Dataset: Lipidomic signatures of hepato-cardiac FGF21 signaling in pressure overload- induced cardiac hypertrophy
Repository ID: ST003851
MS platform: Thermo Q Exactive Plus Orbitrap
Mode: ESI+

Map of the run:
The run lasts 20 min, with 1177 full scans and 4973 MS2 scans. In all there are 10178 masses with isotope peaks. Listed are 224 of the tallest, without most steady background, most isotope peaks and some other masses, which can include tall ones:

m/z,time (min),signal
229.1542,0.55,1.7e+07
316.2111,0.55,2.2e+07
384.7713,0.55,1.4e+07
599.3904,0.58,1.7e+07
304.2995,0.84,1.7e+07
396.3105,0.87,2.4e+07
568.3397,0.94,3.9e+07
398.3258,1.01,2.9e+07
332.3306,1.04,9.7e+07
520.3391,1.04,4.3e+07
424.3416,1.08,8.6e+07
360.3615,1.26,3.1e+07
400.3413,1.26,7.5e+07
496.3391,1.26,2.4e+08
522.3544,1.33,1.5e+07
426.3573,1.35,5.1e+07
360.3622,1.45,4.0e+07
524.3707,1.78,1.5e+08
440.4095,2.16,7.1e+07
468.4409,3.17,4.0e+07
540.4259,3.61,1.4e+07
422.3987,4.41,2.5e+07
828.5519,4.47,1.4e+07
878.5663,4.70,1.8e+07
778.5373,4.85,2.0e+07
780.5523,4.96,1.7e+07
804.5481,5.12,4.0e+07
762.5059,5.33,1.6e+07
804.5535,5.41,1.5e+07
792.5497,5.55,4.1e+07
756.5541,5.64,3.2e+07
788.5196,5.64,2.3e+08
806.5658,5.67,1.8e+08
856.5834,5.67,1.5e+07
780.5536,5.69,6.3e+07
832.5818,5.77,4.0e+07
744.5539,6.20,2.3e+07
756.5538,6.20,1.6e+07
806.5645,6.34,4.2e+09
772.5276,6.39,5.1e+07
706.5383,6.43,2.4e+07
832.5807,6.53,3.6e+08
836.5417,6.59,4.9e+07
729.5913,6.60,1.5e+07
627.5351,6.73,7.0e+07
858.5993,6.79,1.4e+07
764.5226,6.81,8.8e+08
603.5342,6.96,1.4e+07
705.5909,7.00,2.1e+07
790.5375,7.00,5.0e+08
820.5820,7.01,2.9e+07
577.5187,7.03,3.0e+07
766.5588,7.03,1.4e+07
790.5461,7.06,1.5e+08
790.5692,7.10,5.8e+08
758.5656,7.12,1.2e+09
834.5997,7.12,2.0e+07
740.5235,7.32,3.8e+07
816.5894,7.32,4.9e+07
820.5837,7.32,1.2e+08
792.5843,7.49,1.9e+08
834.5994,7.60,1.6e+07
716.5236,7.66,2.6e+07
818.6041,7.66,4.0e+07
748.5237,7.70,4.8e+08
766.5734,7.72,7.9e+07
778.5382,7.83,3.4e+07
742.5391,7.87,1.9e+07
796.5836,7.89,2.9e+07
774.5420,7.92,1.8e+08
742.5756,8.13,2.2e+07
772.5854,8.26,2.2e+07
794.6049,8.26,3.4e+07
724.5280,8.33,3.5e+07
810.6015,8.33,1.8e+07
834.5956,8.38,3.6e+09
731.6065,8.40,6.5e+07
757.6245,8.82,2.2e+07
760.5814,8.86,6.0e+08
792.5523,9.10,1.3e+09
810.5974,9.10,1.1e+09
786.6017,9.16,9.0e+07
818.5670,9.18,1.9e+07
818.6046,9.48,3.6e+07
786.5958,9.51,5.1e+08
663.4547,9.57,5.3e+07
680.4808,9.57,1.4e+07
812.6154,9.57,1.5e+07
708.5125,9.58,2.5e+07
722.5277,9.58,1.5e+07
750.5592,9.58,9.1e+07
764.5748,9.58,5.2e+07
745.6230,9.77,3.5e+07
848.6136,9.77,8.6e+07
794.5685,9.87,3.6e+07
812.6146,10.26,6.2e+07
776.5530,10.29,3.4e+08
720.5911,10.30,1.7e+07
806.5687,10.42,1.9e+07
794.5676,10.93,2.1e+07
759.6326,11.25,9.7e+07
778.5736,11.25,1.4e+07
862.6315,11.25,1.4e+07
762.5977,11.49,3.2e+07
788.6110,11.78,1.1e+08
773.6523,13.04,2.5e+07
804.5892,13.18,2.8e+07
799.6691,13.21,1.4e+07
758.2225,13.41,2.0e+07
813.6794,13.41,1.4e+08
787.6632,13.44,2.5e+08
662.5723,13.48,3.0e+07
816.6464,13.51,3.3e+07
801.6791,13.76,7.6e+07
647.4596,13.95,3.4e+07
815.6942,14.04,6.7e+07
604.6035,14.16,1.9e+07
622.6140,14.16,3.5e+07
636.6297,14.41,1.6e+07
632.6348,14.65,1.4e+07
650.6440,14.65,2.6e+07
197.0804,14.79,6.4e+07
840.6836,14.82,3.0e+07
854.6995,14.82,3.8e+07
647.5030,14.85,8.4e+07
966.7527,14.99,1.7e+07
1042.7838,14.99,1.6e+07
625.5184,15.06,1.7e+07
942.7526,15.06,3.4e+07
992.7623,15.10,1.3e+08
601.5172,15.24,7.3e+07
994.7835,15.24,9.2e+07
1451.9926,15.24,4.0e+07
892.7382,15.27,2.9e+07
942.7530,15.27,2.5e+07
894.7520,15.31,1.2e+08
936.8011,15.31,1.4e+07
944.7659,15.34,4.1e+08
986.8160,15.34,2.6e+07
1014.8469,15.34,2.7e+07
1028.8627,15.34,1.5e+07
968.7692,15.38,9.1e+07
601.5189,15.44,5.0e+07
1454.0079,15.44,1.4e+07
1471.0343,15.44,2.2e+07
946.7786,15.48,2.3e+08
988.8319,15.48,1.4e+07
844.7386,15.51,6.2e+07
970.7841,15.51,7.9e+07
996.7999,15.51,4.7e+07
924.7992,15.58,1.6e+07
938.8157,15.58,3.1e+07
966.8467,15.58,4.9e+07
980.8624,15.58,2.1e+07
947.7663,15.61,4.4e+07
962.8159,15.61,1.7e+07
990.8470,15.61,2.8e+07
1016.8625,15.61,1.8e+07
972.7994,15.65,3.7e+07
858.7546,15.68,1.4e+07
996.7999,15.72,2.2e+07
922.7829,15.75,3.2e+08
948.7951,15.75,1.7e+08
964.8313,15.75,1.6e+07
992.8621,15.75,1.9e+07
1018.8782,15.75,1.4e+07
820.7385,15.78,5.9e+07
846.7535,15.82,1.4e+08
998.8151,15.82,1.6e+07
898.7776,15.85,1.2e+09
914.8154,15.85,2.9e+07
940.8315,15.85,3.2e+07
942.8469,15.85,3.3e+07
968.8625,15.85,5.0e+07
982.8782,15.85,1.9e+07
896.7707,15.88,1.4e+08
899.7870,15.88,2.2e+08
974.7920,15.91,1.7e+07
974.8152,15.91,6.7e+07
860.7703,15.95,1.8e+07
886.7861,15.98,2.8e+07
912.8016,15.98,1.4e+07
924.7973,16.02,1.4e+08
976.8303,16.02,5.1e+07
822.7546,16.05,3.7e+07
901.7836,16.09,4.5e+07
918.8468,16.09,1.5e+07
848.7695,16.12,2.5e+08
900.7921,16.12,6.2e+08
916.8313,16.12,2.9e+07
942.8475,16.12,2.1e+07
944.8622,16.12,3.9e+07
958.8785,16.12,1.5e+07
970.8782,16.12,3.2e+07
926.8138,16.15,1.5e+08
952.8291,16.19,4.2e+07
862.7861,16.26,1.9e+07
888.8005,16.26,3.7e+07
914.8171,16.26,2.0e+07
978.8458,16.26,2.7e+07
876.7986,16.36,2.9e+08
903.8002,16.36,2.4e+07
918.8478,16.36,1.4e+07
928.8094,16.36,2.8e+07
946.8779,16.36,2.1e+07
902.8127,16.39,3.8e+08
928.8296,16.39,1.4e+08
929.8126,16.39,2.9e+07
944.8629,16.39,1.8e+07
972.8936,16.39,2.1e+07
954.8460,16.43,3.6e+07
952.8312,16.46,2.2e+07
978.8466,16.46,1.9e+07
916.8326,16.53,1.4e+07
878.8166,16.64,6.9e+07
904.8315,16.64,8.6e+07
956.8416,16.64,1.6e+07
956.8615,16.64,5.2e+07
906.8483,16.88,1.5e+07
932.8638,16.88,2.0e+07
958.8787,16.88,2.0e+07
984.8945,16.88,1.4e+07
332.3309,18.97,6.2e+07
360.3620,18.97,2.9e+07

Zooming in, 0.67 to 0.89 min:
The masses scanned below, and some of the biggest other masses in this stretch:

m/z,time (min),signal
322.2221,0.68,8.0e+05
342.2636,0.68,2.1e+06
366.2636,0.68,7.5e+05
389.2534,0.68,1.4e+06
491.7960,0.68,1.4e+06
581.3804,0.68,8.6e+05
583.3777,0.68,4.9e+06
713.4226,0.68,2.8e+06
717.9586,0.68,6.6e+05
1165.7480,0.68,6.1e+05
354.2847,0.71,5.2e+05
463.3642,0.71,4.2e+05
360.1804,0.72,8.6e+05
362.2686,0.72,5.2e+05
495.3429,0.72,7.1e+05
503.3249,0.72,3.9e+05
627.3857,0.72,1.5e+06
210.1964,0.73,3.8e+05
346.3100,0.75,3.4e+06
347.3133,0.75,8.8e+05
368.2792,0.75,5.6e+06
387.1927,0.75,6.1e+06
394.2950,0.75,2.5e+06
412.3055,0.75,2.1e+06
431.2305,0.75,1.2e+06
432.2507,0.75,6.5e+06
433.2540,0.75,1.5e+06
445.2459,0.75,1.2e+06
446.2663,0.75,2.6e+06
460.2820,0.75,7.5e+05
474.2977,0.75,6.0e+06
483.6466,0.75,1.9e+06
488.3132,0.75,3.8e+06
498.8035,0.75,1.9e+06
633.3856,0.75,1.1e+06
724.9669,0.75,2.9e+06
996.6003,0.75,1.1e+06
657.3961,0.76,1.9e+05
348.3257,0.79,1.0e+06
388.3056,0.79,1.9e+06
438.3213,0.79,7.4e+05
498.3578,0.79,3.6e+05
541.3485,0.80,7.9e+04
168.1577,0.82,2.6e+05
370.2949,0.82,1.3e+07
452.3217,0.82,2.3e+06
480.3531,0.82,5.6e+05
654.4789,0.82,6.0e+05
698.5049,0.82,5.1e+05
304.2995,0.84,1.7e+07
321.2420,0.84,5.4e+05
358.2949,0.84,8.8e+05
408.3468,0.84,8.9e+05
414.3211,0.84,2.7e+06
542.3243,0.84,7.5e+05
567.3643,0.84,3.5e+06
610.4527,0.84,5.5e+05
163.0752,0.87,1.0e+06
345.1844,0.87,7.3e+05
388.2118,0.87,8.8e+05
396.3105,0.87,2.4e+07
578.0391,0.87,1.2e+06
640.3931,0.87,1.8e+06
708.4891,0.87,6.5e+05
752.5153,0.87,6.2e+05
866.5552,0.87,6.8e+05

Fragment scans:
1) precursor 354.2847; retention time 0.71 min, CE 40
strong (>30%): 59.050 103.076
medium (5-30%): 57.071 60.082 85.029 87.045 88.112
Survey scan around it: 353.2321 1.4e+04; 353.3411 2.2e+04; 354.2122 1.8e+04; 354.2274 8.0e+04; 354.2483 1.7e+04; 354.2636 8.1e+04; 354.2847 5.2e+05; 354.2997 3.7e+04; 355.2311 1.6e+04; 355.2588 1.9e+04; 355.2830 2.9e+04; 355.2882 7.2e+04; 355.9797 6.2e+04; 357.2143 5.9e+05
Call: C17H40NO6+; most likely C17H36O6 as [M+NH4]+. No structure assigned. (p = 0.93). Class: Organooxygen compounds.
Possible structures for C17H36O6 [M+NH4]+ (probability):
- CCCCOCCOCCOCOCCOCCOCCCC: 28%
- not listed: 72%
Assigned peaks:
- 103.076 C5H11O2+
- 87.045 C4H7O2+
- 85.029 C4H5O2+
- 59.050 C3H7O+
- 57.071 C4H9+

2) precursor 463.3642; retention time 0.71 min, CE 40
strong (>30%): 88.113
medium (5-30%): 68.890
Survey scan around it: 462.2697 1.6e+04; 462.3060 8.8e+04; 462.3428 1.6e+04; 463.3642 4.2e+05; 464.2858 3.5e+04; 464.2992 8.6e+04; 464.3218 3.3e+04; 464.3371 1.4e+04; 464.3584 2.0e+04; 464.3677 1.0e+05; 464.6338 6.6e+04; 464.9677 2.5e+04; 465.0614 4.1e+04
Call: Fragments with one fitting formula: 88.113 C5H14N+. Tentative formulas, best first: C26H47N4O3+ 0.16.

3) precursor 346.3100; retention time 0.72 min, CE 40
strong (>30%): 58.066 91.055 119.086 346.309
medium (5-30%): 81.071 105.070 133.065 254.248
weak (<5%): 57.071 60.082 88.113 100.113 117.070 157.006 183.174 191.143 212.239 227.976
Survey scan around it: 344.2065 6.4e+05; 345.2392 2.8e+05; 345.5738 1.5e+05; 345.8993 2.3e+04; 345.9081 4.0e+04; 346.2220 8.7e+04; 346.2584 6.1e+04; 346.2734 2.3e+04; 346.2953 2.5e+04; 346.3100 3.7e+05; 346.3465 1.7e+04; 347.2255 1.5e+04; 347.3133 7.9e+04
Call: The ion is C23H40NO+. (p = 0.97). Class: Benzene and substituted derivatives.
Possible structures for C23H40NO [M]+ (probability):
- CCCCCCCCCCCC(=O)CC[N+](C)(C)Cc1ccccc1 (in silico): 19%
- not listed: 81%
Assigned peaks:
- 346.309 precursor
- 254.248 C16H32NO+ loss of C7H8
- 212.239 C14H30N+ loss of C9H10O
- 191.143 C13H19O+ loss of C10H21N
- 183.174 C12H23O+ loss of C11H17N
- 133.065 C9H9O+
- 119.086 C9H11+
- 117.070 C9H9+
- 105.070 C8H9+
- 100.113 C6H14N+
- 91.055 C7H7+
- 88.113 C5H14N+
- 81.071 C6H9+
- 60.082 C3H10N+
- 58.066 C3H8N+
- 57.071 C4H9+

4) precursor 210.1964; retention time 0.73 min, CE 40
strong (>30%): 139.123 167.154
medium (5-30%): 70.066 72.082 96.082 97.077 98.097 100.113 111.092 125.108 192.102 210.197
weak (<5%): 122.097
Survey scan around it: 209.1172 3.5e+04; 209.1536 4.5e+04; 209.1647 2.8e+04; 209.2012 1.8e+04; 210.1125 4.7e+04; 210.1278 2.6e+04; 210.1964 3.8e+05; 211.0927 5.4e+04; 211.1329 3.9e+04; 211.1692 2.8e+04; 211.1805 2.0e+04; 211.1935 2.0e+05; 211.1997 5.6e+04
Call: The ion is C12H24N3+. (p = 0.98).
Assigned peaks:
- 210.197 precursor
- 167.154 C10H19N2+ loss of C2H5N
- 139.123 C8H15N2+ loss of C4H9N
- 125.108 C7H13N2+ loss of C5H11N
- 122.097 C8H12N+ loss of C4H12N2
- 111.092 C6H11N2+ loss of C6H13N
- 100.113 C6H14N+ loss of C6H10N2
- 98.097 C6H12N+ loss of C6H12N2
- 97.077 C5H9N2+ loss of C7H15N
- 96.082 C6H10N+ loss of C6H14N2
- 72.082 C4H10N+ loss of C8H14N2
- 70.066 C4H8N+ loss of C8H16N2

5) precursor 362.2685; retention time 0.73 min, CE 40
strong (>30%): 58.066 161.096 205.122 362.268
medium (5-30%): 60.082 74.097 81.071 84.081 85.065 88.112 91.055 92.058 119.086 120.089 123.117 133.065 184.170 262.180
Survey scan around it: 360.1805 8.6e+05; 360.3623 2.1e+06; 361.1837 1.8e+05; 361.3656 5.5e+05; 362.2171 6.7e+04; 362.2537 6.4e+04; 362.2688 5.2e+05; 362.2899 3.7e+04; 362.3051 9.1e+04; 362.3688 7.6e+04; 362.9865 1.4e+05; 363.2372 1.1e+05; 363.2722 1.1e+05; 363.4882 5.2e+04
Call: Tentative formulas, best first: C22H36NO3+ 0.87. Assuming C22H36NO3+: fragment formulas: 262.180 C16H24NO2+, 205.122 C13H17O2+, 184.170 C11H22NO+, 161.096 C11H13O+, 133.065 C9H9O+, 123.117 C9H15+, 119.086 C9H11+, 91.055 C7H7+, 88.112 C5H14N+, 85.065 C5H9O+, 84.081 C5H10N+, 81.071 C6H9+, 74.097 C4H12N+, 60.082 C3H10N+, 58.066 C3H8N+.

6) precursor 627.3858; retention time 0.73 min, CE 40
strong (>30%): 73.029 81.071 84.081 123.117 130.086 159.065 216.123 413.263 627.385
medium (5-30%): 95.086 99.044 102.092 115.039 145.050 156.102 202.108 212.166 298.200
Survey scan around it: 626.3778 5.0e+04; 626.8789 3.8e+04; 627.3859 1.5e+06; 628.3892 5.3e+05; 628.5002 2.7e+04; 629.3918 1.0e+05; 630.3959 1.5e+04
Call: Fragments with one fitting formula: 123.117 C9H15+, 115.039 C5H7O3+, 95.086 C7H11+, 84.081 C5H10N+, 81.071 C6H9+, 73.029 C3H5O2+. Possible markers: 84.081 (lysine or pipecolate immonium).

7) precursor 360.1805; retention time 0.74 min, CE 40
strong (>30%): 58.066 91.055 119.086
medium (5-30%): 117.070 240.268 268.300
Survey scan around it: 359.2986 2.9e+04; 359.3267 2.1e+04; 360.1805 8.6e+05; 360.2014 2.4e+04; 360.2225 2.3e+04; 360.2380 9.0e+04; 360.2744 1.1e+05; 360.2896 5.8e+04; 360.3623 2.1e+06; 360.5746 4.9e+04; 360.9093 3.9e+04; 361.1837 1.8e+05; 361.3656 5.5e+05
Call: Tentative composition C20H26NO5+. (p = 0.62) The spectrum may be mixed.
Assigned peaks:
- 119.086 C9H11+
- 117.070 C9H9+
- 91.055 C7H7+

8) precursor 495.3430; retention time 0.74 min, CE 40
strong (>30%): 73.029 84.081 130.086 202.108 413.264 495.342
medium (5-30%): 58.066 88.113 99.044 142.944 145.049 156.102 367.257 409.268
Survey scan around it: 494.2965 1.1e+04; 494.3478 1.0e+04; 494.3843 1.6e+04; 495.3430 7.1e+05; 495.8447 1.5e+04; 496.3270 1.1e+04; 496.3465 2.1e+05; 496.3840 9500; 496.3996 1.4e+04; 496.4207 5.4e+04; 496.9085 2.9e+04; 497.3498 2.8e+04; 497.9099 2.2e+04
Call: Tentative formulas, best first: C27H47N2O6+ 0.59. Assuming C27H47N2O6+: assigned ions: 413.264 C21H37N2O6+, 202.108 C9H16NO4+, 156.102 C8H14NO2+, 145.049 C6H9O4+, 130.086 C6H12NO2+, 99.044 C5H7O2+, 88.113 C5H14N+, 84.081 C5H10N+, 73.029 C3H5O2+, 58.066 C3H8N+.

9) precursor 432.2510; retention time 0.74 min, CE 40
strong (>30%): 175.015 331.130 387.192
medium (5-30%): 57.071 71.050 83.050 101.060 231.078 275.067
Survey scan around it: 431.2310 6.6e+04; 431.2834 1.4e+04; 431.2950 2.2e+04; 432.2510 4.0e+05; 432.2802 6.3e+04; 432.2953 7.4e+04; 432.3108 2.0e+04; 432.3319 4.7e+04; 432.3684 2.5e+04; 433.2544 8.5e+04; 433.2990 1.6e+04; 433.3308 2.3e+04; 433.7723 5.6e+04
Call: Probably CAR 16:3, C23H39NO4, as [M+K]+. Another ion of the same compound would help confirm this. (p = 0.72).
Assigned peaks:
- 387.192 C21H32KO4+ loss of C2H7N
- 331.130 C17H24KO4+ loss of C6H15N
- 275.067 C13H16KO4+ loss of C10H23N
- 231.078 C12H16KO2+
- 175.015 C8H8KO2+
- 101.060 C5H9O2+
- 83.050 C5H7O+
- 71.050 C4H7O+
- 57.071 C4H9+

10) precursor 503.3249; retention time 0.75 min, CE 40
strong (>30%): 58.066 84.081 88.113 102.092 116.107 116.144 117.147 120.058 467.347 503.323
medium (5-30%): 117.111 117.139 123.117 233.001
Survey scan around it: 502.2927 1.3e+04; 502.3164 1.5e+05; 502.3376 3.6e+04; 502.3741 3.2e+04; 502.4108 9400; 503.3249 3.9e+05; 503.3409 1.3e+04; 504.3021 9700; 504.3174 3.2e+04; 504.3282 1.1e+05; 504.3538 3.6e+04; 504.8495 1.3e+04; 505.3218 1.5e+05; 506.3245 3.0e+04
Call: Fragments with one fitting formula: 123.117 C9H15+, 117.139 C6H17N2+, 116.144 C7H18N+, 88.113 C5H14N+, 84.081 C5H10N+, 58.066 C3H8N+. Possible markers: 84.081 (lysine or pipecolate immonium).

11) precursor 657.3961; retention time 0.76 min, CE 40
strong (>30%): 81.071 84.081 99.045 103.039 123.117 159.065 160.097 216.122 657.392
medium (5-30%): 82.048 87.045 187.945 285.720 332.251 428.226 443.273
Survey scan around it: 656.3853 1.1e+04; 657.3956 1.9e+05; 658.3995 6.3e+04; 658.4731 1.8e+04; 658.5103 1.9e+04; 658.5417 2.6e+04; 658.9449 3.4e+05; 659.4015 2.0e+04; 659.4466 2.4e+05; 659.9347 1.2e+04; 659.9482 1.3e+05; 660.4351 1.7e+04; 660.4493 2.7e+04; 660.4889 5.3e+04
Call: Fragments with one fitting formula: 123.117 C9H15+, 103.039 C4H7O3+, 99.045 C5H7O2+, 87.045 C4H7O2+, 84.081 C5H10N+, 81.071 C6H9+. Possible markers: 84.081 (lysine or pipecolate immonium).

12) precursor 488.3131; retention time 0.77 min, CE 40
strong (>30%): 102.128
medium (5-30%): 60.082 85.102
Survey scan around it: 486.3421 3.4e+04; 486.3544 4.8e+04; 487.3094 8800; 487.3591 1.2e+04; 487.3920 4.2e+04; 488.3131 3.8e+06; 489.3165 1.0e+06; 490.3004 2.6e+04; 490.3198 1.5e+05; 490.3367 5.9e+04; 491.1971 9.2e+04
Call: Tentative formulas, best first: C25H47NO6P+ 0.73. The first would be C25H46NO6P as [M+H]+. Assuming C25H47NO6P+: peaks explained: 102.128 C6H16N+, 85.102 C6H13+, 60.082 C3H10N+.

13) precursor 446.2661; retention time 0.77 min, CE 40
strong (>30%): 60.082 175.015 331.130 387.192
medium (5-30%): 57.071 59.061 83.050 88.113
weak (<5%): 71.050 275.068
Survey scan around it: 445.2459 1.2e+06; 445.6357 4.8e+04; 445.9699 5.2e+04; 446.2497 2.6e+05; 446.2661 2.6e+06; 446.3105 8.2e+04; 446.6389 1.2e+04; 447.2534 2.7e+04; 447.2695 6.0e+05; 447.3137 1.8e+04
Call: Losses from the precursor: C3H9N to 387.192. Fragments with one fitting formula: 88.113 C5H14N+, 83.050 C5H7O+, 60.082 C3H10N+, 59.061 C2H7N2+, 57.071 C4H9+.

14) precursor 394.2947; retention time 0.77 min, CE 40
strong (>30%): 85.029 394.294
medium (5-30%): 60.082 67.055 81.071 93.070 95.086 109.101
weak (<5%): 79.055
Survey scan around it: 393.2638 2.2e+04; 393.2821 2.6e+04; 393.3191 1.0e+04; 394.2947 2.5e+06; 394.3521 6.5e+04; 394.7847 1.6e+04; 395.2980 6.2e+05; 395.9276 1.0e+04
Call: Elutes with scan 9, and the two masses fit one molecule, C23H39NO4, as [M+K]+ there and [M+H]+ here. Level 3: CAR 16:3 | C23H39NO4 | [M+H]+. The chain is known only by its carbons and double bonds.
Assigned peaks:
- 394.294 precursor
- 109.101 C8H13+
- 95.086 C7H11+
- 93.070 C7H9+
- 85.029 C4H5O2+
- 81.071 C6H9+
- 79.055 C6H7+
- 67.055 C5H7+
- 60.082 C3H10N+

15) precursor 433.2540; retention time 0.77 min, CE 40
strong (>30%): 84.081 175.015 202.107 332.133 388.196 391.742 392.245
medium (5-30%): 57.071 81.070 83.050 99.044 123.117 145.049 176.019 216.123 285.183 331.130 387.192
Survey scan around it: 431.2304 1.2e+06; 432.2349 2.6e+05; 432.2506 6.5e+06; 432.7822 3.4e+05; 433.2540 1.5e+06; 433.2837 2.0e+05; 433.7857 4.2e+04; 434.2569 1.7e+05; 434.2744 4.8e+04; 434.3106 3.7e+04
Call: Tentative composition C20H37N2O8+. Another ion of the same compound would help confirm this. (p = 0.69).
Assigned peaks:
- 388.196 C18H30NO8+ loss of C2H7N
- 387.192 C18H29NO8+•
- 332.133 C14H22NO8+ loss of C6H15N
- 285.183 C14H25N2O4+ loss of C6H12O4
- 216.123 C10H18NO4+
- 202.107 C9H16NO4+
- 145.049 C6H9O4+
- 123.117 C9H15+
- 99.044 C5H7O2+
- 84.081 C5H10N+
- 83.050 C5H7O+
- 81.070 C6H9+
- 57.071 C4H9+

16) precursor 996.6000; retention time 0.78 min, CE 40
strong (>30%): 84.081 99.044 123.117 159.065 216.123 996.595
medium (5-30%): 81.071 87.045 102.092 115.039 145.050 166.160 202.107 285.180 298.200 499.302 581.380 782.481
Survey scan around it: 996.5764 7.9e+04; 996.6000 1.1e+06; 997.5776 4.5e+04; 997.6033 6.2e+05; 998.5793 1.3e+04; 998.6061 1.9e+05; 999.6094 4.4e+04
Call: Fragments with one fitting formula: 166.160 C11H20N+, 123.117 C9H15+, 115.039 C5H7O3+, 87.045 C4H7O2+, 84.081 C5H10N+, 81.071 C6H9+. Possible markers: 84.081 (lysine or pipecolate immonium).

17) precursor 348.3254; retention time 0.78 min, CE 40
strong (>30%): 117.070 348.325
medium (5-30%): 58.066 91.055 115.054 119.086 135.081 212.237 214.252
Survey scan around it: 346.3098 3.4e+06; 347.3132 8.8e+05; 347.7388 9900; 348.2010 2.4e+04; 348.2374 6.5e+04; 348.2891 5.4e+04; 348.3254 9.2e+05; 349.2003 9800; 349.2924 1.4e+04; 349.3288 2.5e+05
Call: The ion is C23H42NO+. (p = 1.00). Class: Benzene and substituted derivatives.
Possible structures for C23H42NO [M]+ (probability):
- CCCCCCCCCCCC[N+](C)(C)C(C)C(O)c1ccccc1: 23%
- not listed: 77%
Assigned peaks:
- 348.325 precursor
- 212.237 C14H30N+ loss of C9H12O
- 135.081 C9H11O+
- 119.086 C9H11+
- 117.070 C9H9+
- 115.054 C9H7+
- 91.055 C7H7+
- 58.066 C3H8N+

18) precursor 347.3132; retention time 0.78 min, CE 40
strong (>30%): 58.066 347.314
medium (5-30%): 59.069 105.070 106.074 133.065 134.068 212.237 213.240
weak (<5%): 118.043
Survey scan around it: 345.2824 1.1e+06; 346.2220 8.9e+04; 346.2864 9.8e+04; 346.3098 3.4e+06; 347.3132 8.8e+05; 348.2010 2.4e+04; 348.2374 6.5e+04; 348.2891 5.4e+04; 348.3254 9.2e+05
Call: C23H40NO+; most likely C23H40NO as [M]+. No structure assigned. (p = 0.80) Class: Benzene and substituted derivatives. The selected precursor is its M+1 isotope peak.

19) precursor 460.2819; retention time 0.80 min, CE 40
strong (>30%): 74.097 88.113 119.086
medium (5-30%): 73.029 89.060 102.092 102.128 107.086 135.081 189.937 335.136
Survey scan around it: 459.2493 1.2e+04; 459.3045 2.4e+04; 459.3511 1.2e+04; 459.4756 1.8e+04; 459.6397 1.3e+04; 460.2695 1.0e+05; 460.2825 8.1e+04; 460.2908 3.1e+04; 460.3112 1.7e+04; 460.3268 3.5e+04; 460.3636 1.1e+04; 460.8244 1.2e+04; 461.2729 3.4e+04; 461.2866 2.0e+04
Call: Tentative composition C25H43KNO4+. Another ion of the same compound would help confirm this. (p = 0.53) The spectrum may be mixed.
Assigned peaks:
- 135.081 C9H11O+
- 119.086 C9H11+
- 107.086 C8H11+
- 102.128 C6H16N+
- 102.092 C5H12NO+
- 88.113 C5H14N+
- 74.097 C4H12N+
- 73.029 C3H5O2+

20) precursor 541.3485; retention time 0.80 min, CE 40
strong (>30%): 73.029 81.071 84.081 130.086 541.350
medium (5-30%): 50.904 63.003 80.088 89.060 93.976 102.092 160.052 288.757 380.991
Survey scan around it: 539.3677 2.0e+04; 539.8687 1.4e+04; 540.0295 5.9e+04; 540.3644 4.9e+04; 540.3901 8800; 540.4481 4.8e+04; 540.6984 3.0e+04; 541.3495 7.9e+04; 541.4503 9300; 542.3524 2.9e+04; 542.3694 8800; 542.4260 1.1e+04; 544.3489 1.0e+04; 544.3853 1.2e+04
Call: Fragments with one fitting formula: 89.060 C4H9O2+, 84.081 C5H10N+, 81.071 C6H9+, 73.029 C3H5O2+. Possible markers: 89.060 (polyethylene glycol unit), 84.081 (lysine or pipecolate immonium). Tentative formulas, best first: C28H49N2O8+ 0.16.

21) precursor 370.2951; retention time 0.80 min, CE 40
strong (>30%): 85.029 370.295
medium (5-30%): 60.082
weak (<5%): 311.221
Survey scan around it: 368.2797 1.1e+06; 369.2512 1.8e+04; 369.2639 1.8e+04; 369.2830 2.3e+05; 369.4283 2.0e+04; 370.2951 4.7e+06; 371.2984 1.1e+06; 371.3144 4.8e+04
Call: Fragments are those of a acylcarnitine. Mass fits CAR 14:1, C21H39NO4, as [M+H]+. The chain is known only by its carbons and double bonds.
Assigned peaks:
- 370.295 precursor
- 311.221 C18H31O4+ loss of C3H9N
- 85.029 C4H5O2+
- 60.082 C3H10N+

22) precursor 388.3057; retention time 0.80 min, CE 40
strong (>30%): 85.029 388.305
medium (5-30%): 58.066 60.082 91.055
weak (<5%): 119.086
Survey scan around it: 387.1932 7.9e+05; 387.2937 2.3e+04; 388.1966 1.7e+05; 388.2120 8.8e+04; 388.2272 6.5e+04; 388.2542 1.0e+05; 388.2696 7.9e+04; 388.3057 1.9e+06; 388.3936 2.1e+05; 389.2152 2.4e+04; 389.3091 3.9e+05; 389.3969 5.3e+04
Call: acylcarnitine; CAR 14:0;O; C21H41NO5; [M+H]+.
Assigned peaks:
- 388.305 precursor
- 119.086 C9H11+
- 91.055 C7H7+
- 85.029 C4H5O2+
- 60.082 C3H10N+
- 58.066 C3H8N+

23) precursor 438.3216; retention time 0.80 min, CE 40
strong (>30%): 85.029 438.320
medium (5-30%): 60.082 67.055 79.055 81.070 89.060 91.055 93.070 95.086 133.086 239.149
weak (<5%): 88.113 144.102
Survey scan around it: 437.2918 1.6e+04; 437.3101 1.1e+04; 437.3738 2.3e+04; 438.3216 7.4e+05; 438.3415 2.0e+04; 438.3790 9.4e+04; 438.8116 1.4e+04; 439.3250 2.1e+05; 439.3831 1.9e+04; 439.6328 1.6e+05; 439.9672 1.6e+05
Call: Level 3: CAR 18:3;O | C25H43NO5 | [M+H]+. Only the carbons, unsaturation and extra oxygens of the chain are known.
Assigned peaks:
- 438.320 precursor
- 144.102 C7H14NO2+
- 95.086 C7H11+
- 93.070 C7H9+
- 91.055 C7H7+
- 88.113 C5H14N+
- 85.029 C4H5O2+
- 81.070 C6H9+
- 79.055 C6H7+
- 67.055 C5H7+
- 60.082 C3H10N+

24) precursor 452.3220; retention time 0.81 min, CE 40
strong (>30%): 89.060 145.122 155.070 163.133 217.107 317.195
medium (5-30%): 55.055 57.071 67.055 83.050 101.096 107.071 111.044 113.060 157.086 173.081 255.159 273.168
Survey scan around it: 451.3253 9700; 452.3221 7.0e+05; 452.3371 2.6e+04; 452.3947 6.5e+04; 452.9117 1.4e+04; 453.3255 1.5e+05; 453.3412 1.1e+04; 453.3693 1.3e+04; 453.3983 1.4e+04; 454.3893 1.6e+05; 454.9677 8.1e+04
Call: Likely Bis[2-(2-butoxyethoxy)ethyl] hexandioate, CCCCOCCOCCOC(=O)CCCCC(=O)OCCOCCOCCCC (C22H42O8, [M+NH4]+). (p = 0.71).
Possible structures for C22H42O8 [M+NH4]+ (probability):
- Bis[2-(2-butoxyethoxy)ethyl] hexandioate, CCCCOCCOCCOC(=O)CCCCC(=O)OCCOCCOCCCC: 71%
- bis[2-(2-butoxyethoxy)ethyl] 2-propylpropanedioate, CCCCOCCOCCOC(=O)C(CCC)C(=O)OCCOCCOCCCC: 3%
- not listed: 26%
Assigned peaks:
- 217.107 C10H17O5+
- 173.081 C8H13O4+
- 163.133 C8H19O3+ (piece *OCCOCCOCCCC)
- 157.086 C8H13O3+
- 155.070 C8H11O3+
- 145.122 C8H17O2+ (piece *CCOCCOCCCC)
- 113.060 C6H9O2+
- 111.044 C6H7O2+
- 107.071 C4H11O3+
- 101.096 C6H13O+ (piece *CCOCCCC)
- 89.060 C4H9O2+
- 83.050 C5H7O+
- 67.055 C5H7+
- 57.071 C4H9+ (piece *CCCC)
- 55.055 C4H7+

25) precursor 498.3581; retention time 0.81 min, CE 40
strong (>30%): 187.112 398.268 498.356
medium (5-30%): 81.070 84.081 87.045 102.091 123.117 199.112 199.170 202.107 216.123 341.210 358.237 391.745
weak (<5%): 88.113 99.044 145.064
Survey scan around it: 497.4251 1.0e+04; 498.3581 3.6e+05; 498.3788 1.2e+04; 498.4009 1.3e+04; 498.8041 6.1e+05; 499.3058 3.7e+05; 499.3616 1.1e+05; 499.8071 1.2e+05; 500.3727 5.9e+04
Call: Tentative formulas, best first: C31H48NO4+ 0.75. Assuming C31H48NO4+: fragments: 398.268 C25H36NO3+, 358.237 C22H32NO3+, 216.123 C10H18NO4+, 202.107 C9H16NO4+, 199.170 C12H23O2+, 199.112 C14H15O+, 187.112 C13H15O+, 123.117 C9H15+, 102.091 C5H12NO+, 99.044 C5H7O2+, 88.113 C5H14N+, 87.045 C4H7O2+, 84.081 C5H10N+, 81.070 C6H9+. The spectrum may be mixed.

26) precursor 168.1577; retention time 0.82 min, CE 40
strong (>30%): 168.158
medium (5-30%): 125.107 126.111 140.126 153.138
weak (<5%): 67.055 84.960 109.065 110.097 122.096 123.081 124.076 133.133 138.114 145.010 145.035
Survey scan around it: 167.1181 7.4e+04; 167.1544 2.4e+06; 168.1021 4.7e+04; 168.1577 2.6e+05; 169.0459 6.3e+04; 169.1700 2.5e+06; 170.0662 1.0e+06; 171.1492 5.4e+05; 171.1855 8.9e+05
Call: Tentative composition C10H19N2+. The selected precursor is its M+1 isotope peak. (p = 0.88)

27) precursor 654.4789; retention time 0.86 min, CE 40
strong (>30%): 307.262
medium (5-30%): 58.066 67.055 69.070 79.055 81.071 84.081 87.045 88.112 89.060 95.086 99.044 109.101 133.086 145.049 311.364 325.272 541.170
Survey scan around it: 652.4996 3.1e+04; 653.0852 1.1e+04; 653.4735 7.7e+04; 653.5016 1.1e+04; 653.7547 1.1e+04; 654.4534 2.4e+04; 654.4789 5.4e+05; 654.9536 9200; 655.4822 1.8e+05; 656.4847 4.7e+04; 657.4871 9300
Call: Fragments with one fitting formula: 109.101 C8H13+, 95.086 C7H11+, 89.060 C4H9O2+, 88.112 C5H14N+, 87.045 C4H7O2+, 84.081 C5H10N+, 81.071 C6H9+, 79.055 C6H7+, 69.070 C5H9+, 67.055 C5H7+, 58.066 C3H8N+. Possible markers: 89.060 (polyethylene glycol unit).

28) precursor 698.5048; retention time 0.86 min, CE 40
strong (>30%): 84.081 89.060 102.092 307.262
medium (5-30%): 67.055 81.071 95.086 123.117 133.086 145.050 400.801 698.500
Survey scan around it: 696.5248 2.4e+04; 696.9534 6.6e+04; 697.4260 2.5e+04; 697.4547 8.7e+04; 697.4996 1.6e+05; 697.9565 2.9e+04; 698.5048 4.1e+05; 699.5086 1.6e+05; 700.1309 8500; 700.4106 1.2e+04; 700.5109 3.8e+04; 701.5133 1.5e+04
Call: The ion is C35H72NO12+. A better scan would help confirm this. (p = 0.91).
Assigned peaks:
- 698.500 precursor
- 145.050 C6H9O4+
- 133.086 C6H13O3+
- 123.117 C9H15+
- 95.086 C7H11+
- 89.060 C4H9O2+
- 81.071 C6H9+
- 67.055 C5H7+

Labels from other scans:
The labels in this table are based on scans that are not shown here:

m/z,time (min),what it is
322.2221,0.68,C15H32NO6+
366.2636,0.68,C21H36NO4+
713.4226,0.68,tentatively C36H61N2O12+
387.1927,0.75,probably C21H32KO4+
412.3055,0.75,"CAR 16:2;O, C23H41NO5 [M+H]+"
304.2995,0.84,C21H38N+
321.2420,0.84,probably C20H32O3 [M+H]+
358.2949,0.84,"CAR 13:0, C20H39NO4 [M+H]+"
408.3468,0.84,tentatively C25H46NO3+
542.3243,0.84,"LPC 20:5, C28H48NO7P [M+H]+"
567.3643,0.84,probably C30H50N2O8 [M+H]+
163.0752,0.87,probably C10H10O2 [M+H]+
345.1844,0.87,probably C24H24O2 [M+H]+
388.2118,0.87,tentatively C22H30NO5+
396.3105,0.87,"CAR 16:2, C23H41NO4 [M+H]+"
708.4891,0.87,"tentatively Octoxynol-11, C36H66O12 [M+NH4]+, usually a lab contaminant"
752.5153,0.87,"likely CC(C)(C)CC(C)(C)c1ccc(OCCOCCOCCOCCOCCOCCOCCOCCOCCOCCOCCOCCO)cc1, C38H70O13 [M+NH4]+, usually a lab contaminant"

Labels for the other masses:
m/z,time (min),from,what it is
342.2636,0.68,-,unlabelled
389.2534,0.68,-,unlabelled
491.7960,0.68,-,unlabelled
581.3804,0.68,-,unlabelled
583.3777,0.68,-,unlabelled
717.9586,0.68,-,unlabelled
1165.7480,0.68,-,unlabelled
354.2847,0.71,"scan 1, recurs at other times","probably C17H36O6 [M+NH4]+ (perhaps background, or a peak's tail)"
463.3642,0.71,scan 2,unlabelled
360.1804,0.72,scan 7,tentatively C20H26NO5+ (the spectrum may be mixed)
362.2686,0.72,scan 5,unlabelled
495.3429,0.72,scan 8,unlabelled
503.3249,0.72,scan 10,unlabelled
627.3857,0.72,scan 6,unlabelled
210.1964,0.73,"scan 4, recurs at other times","C12H24N3+ (perhaps background, or a peak's tail)"
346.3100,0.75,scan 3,C23H40NO+
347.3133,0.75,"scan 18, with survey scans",probably an isotope peak of 346.3100
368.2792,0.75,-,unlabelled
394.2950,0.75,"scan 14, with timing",probably [M+H]+ of the molecule that gives 432.2507 (likely CAR 16:3)
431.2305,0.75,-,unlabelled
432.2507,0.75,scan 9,"likely CAR 16:3, C23H39NO4 [M+K]+"
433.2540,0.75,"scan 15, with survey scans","probably an isotope peak of 432.2507, and not the ion that its scan alone suggests"
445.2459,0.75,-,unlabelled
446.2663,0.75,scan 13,unlabelled
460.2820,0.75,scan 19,tentatively C25H43KNO4+ (the spectrum may be mixed)
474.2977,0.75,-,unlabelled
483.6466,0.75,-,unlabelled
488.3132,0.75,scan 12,unlabelled
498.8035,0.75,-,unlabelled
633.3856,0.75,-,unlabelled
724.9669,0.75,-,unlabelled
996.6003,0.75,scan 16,unlabelled
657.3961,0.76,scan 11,unlabelled
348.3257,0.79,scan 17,C23H42NO+
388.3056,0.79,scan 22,"CAR 14:0;O, C21H41NO5 [M+H]+"
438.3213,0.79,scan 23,"CAR 18:3;O, C25H43NO5 [M+H]+"
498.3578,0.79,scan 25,unlabelled
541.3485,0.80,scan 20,unlabelled
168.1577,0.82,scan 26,perhaps an isotope peak of C10H19N2+
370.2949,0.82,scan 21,"CAR 14:1, C21H39NO4 [M+H]+, though it lies in a PEG-type series"
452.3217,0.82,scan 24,"likely Bis[2-(2-butoxyethoxy)ethyl] hexandioate, C22H42O8 [M+NH4]+, usually a lab contaminant"
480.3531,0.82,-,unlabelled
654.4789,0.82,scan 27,unlabelled
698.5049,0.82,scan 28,probably C35H72NO12+
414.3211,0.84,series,"probably a PEG-type polymer or detergent, one of a series 44.026 Da apart in neutral mass"
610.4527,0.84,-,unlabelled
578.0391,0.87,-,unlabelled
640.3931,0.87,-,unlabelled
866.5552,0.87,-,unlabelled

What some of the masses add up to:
- At 0.75 min, 2 masses probably come from one molecule, likely CAR 16:3 (C23H39NO4): 432.2507 [M+K]+ and 394.2950 [M+H]+.